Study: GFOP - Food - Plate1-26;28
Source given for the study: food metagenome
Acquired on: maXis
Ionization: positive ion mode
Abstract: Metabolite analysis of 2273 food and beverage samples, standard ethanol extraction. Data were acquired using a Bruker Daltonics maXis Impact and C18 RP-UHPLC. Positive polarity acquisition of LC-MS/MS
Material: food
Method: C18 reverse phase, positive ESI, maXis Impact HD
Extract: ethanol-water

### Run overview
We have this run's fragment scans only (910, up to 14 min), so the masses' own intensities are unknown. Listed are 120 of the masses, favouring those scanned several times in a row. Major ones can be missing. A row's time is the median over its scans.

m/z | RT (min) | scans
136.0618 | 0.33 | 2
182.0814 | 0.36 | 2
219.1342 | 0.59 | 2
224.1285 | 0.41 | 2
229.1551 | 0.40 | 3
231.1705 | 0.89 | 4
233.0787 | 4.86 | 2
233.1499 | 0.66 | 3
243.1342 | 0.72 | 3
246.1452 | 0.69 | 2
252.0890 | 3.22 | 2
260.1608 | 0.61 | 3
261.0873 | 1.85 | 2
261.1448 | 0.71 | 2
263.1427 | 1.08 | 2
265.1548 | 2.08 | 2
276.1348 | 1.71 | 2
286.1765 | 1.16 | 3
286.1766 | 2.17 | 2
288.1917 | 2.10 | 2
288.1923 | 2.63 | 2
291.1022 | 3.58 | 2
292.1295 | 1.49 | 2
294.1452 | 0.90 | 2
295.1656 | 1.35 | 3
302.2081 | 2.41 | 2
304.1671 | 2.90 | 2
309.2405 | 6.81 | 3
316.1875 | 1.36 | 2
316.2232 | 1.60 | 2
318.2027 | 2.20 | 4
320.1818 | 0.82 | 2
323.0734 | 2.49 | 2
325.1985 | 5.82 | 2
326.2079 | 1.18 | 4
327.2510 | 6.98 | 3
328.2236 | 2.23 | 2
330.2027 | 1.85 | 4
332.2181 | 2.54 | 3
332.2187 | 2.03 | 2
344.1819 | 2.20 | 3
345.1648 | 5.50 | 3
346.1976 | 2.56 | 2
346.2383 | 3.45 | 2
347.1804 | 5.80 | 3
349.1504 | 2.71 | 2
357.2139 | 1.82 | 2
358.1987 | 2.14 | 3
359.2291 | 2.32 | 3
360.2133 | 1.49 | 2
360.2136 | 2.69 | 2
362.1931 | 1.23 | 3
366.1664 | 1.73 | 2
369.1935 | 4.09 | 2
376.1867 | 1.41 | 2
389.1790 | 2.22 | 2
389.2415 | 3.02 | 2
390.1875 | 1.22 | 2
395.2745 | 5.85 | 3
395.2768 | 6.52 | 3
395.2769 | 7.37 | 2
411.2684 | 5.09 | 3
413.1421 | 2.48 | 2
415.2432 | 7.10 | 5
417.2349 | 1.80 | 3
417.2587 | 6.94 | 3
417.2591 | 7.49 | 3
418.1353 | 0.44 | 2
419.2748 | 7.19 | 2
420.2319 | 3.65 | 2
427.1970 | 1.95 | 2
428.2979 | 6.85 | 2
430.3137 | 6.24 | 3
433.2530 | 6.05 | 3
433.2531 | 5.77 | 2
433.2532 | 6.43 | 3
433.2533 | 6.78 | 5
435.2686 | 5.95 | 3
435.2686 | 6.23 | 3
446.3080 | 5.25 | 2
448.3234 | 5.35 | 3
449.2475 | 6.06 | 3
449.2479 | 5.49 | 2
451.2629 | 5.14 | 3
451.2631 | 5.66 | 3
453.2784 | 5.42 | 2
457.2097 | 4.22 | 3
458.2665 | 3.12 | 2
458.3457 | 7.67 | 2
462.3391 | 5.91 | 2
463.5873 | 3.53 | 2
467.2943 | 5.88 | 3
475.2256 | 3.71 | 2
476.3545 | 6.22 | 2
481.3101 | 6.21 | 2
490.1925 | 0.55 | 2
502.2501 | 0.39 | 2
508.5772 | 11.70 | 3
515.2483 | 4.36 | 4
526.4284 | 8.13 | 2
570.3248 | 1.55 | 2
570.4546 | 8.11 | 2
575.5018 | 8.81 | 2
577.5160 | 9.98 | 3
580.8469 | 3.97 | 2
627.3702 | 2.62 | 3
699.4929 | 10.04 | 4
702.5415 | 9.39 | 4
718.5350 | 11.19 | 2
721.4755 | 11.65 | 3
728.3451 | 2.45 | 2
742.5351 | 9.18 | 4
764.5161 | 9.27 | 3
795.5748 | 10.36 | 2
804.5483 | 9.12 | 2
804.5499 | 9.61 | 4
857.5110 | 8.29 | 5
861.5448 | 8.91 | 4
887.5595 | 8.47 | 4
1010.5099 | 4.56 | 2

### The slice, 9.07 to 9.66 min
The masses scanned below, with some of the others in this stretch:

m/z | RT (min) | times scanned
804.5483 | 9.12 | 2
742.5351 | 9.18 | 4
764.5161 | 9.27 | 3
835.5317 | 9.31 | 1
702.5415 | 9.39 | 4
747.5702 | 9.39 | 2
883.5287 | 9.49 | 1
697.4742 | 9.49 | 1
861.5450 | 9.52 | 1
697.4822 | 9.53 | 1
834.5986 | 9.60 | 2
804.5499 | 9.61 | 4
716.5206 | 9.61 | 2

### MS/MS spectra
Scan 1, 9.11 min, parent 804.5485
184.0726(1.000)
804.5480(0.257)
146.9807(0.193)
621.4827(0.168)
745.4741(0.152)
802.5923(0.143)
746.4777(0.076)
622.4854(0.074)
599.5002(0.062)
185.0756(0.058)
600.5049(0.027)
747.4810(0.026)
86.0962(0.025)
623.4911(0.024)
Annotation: Composition C44H80NNaO8P+; not identified further.
Annotated peaks: 804.5480 = C44H80NNaO8P+ (precursor); 746.4777 = C40H70NNaO8P+ (C4H10 lost); 745.4741 = C41H71NaO8P+ (C3H9N lost); 146.9807 = C2H5NaO4P+

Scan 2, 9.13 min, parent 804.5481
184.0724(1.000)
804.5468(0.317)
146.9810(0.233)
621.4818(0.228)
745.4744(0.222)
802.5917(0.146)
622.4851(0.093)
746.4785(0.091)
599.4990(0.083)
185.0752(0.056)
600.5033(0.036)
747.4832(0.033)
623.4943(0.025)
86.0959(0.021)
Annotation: Composition C44H80NNaO8P+; not identified further.
Annotated peaks: 804.5468 = C44H80NNaO8P+ (precursor); 745.4744 = C41H71NaO8P+ (C3H9N lost); 146.9810 = C2H5NaO4P+

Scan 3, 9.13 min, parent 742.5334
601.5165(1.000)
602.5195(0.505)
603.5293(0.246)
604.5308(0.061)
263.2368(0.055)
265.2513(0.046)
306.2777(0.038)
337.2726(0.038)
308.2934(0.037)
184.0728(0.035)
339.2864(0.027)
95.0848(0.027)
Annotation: Composition C41H77NO8P+; not identified further.
Annotated peaks: 601.5165 = C39H69O4+; 265.2513 = C18H33O+; 263.2368 = C18H31O+

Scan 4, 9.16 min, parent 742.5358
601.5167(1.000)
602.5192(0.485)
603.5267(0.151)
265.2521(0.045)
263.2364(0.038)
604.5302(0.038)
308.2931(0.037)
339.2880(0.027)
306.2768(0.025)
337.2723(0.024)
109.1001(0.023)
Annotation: Lipid: PE 36:3 (C41H76NO8P, [M+H]+).
Annotated peaks: 601.5167 = C39H69O4+; 265.2521 = C18H33O+

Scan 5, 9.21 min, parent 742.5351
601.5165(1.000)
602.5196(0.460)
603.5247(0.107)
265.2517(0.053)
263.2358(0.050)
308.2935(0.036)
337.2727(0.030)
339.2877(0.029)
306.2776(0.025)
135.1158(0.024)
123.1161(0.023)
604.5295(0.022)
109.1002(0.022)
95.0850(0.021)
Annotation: Fragments are those of a phosphatidylethanolamine. Mass fits PE 36:3, C41H76NO8P, as [M+H]+.
Annotated peaks: 601.5165 = C39H69O4+; 265.2517 = C18H33O+; 263.2358 = C18H31O+

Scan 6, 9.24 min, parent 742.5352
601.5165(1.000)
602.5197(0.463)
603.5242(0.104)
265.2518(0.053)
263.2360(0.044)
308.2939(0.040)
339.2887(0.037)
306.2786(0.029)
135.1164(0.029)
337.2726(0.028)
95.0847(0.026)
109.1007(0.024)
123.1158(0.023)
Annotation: [M+H]+ of PE 36:3, C41H76NO8P (rule-based lipid annotation).
Annotated peaks: 601.5165 = C39H69O4+; 308.2939 = C20H38NO+; 265.2518 = C18H33O+; 263.2360 = C18H31O+

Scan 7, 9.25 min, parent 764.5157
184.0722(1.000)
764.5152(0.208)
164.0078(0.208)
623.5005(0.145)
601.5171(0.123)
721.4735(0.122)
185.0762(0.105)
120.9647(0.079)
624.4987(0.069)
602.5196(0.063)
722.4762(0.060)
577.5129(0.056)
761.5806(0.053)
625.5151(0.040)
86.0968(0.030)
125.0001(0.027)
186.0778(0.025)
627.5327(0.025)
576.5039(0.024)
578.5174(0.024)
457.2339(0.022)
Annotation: Ion formula probably C41H76NNaO8P+.
Annotated peaks: 764.5152 = C41H76NNaO8P+ (precursor); 721.4735 = C39H71NaO8P+ (C2H5N lost); 164.0078 = C2H8NNaO4P+

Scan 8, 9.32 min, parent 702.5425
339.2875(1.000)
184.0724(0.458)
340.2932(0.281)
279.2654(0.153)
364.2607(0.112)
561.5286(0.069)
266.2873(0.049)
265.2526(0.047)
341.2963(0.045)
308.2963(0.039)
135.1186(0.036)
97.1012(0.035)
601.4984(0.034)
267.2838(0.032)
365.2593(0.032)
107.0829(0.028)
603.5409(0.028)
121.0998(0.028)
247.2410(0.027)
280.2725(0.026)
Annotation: Composition C39H77NO7P+; not identified further.
Annotated peaks: 561.5286 = C37H69O3+; 339.2875 = C21H39O3+; 279.2654 = C19H35O+; 265.2526 = C18H33O+; 184.0724 = C5H15NO4P+

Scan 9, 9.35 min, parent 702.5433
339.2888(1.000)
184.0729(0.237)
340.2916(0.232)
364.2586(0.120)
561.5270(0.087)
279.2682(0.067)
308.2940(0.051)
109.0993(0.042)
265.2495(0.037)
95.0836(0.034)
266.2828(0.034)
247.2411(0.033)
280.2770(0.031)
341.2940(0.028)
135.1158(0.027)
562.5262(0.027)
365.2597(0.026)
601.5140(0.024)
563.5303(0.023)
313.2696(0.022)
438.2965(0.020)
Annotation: Composition C39H77NO7P+; not identified further. Class: Glycerophospholipids.
Annotated peaks: 561.5270 = C37H69O3+; 339.2888 = C21H39O3+; 308.2940 = C20H38NO+; 279.2682 = C19H35O+; 184.0729 = C5H15NO4P+; 109.0993 = C8H13+

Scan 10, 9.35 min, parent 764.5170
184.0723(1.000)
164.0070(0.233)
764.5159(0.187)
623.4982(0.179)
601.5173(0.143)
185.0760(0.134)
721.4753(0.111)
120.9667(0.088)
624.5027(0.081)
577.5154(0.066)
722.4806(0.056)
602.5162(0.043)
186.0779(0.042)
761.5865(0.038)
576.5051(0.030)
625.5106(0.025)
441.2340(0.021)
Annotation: Ion formula probably C41H76NNaO8P+.
Annotated peaks: 764.5159 = C41H76NNaO8P+ (precursor); 721.4753 = C39H71NaO8P+ (C2H5N lost); 623.4982 = C39H68NaO4+; 164.0070 = C2H8NNaO4P+; 120.9667 = C2H2O4P+

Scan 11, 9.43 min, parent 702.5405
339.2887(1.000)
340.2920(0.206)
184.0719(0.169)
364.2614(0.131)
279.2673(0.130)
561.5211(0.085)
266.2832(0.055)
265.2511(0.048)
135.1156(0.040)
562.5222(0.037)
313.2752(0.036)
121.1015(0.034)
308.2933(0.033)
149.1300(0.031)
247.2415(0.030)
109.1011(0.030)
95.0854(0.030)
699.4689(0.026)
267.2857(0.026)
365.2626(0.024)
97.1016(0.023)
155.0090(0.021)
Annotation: Composition C39H77NO7P+; not identified further.
Annotated peaks: 561.5211 = C37H69O3+; 339.2887 = C21H39O3+; 279.2673 = C19H35O+; 266.2832 = C18H36N+; 265.2511 = C18H33O+; 184.0719 = C5H15NO4P+

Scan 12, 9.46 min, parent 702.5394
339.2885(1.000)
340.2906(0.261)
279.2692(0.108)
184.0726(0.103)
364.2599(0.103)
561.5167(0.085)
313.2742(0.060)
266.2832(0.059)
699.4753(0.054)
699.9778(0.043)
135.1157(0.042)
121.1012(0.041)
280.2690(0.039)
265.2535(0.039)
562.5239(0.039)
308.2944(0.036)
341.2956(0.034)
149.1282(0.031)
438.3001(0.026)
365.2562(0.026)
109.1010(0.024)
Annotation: Composition C39H77NO7P+; not identified further.
Annotated peaks: 339.2885 = C21H39O3+; 313.2742 = C19H37O3+; 279.2692 = C19H35O+; 266.2832 = C18H36N+; 184.0726 = C5H15NO4P+; 135.1157 = C10H15+; 121.1012 = C9H13+

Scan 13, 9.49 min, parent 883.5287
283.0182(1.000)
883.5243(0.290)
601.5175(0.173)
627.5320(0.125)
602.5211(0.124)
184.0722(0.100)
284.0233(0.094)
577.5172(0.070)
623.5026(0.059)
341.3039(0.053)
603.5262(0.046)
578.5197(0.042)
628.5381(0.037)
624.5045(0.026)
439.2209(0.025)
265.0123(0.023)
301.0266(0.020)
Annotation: C45H81NaO13P+; most likely C45H81O13P as [M+Na]+. No structure assigned.
Annotated peaks: 883.5243 = C45H81NaO13P+ (precursor); 341.3039 = C21H41O3+

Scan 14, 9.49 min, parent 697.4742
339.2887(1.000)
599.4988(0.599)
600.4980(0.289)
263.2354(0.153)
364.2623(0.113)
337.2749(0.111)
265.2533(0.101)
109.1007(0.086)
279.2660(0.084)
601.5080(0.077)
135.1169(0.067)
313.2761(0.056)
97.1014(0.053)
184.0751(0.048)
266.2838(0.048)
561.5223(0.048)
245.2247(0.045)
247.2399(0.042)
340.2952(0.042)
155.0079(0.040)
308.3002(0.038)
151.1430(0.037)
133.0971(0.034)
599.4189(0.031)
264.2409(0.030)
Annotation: C39H70O8P+; most likely C39H69O8P as [M+H]+. No structure assigned. Class: Glycerophospholipids.
Annotated peaks: 599.4988 = C39H67O4+ (H3PO4 lost); 561.5223 = C37H69O3+; 339.2887 = C21H39O3+; 337.2749 = C21H37O3+; 313.2761 = C19H37O3+; 279.2660 = C19H35O+; 265.2533 = C18H33O+; 263.2354 = C18H31O+; 247.2399 = C18H31+; 245.2247 = C18H29+; 135.1169 = C10H15+; 109.1007 = C8H13+; 97.1014 = C7H13+

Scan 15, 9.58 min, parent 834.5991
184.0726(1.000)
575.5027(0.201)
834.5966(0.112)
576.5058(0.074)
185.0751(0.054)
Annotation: PC 40:6, C48H84NO8P, [M+H]+; phosphatidylcholine by its class-specific fragments.
Annotated peaks: 834.5966 = C48H85NO8P+ (precursor); 575.5027 = C37H67O4+; 184.0726 = C5H15NO4P+

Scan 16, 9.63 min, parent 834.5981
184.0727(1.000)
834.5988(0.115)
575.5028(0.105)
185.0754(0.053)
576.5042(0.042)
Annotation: Fragments are those of a phosphatidylcholine. Mass fits PC 40:6, C48H84NO8P, as [M+H]+.
Annotated peaks: 834.5988 = C48H85NO8P+ (precursor); 575.5028 = C37H67O4+; 184.0727 = C5H15NO4P+

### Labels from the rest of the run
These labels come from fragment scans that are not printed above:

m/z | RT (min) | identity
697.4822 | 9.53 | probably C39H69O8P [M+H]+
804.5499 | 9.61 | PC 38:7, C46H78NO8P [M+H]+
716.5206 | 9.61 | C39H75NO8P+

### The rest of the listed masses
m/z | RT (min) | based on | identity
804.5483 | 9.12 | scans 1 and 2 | C44H80NNaO8P+
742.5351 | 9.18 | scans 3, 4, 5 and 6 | PE 36:3, C41H76NO8P [M+H]+
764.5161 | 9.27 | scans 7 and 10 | tentatively C41H76NNaO8P+
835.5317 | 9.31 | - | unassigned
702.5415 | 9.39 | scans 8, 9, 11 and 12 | C39H77NO7P+
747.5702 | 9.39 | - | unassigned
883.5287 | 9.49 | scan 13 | probably C45H81O13P [M+Na]+
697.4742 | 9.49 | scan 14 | probably C39H69O8P [M+H]+
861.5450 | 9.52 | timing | probably [M+H]+ of the molecule that gives 883.5287 (C45H81O13P)
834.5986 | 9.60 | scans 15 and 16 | PC 40:6, C48H84NO8P [M+H]+

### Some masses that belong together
- At 9.49 min, 2 masses probably come from one molecule, C45H81O13P: 883.5287 [M+Na]+ and 861.5450 [M+H]+.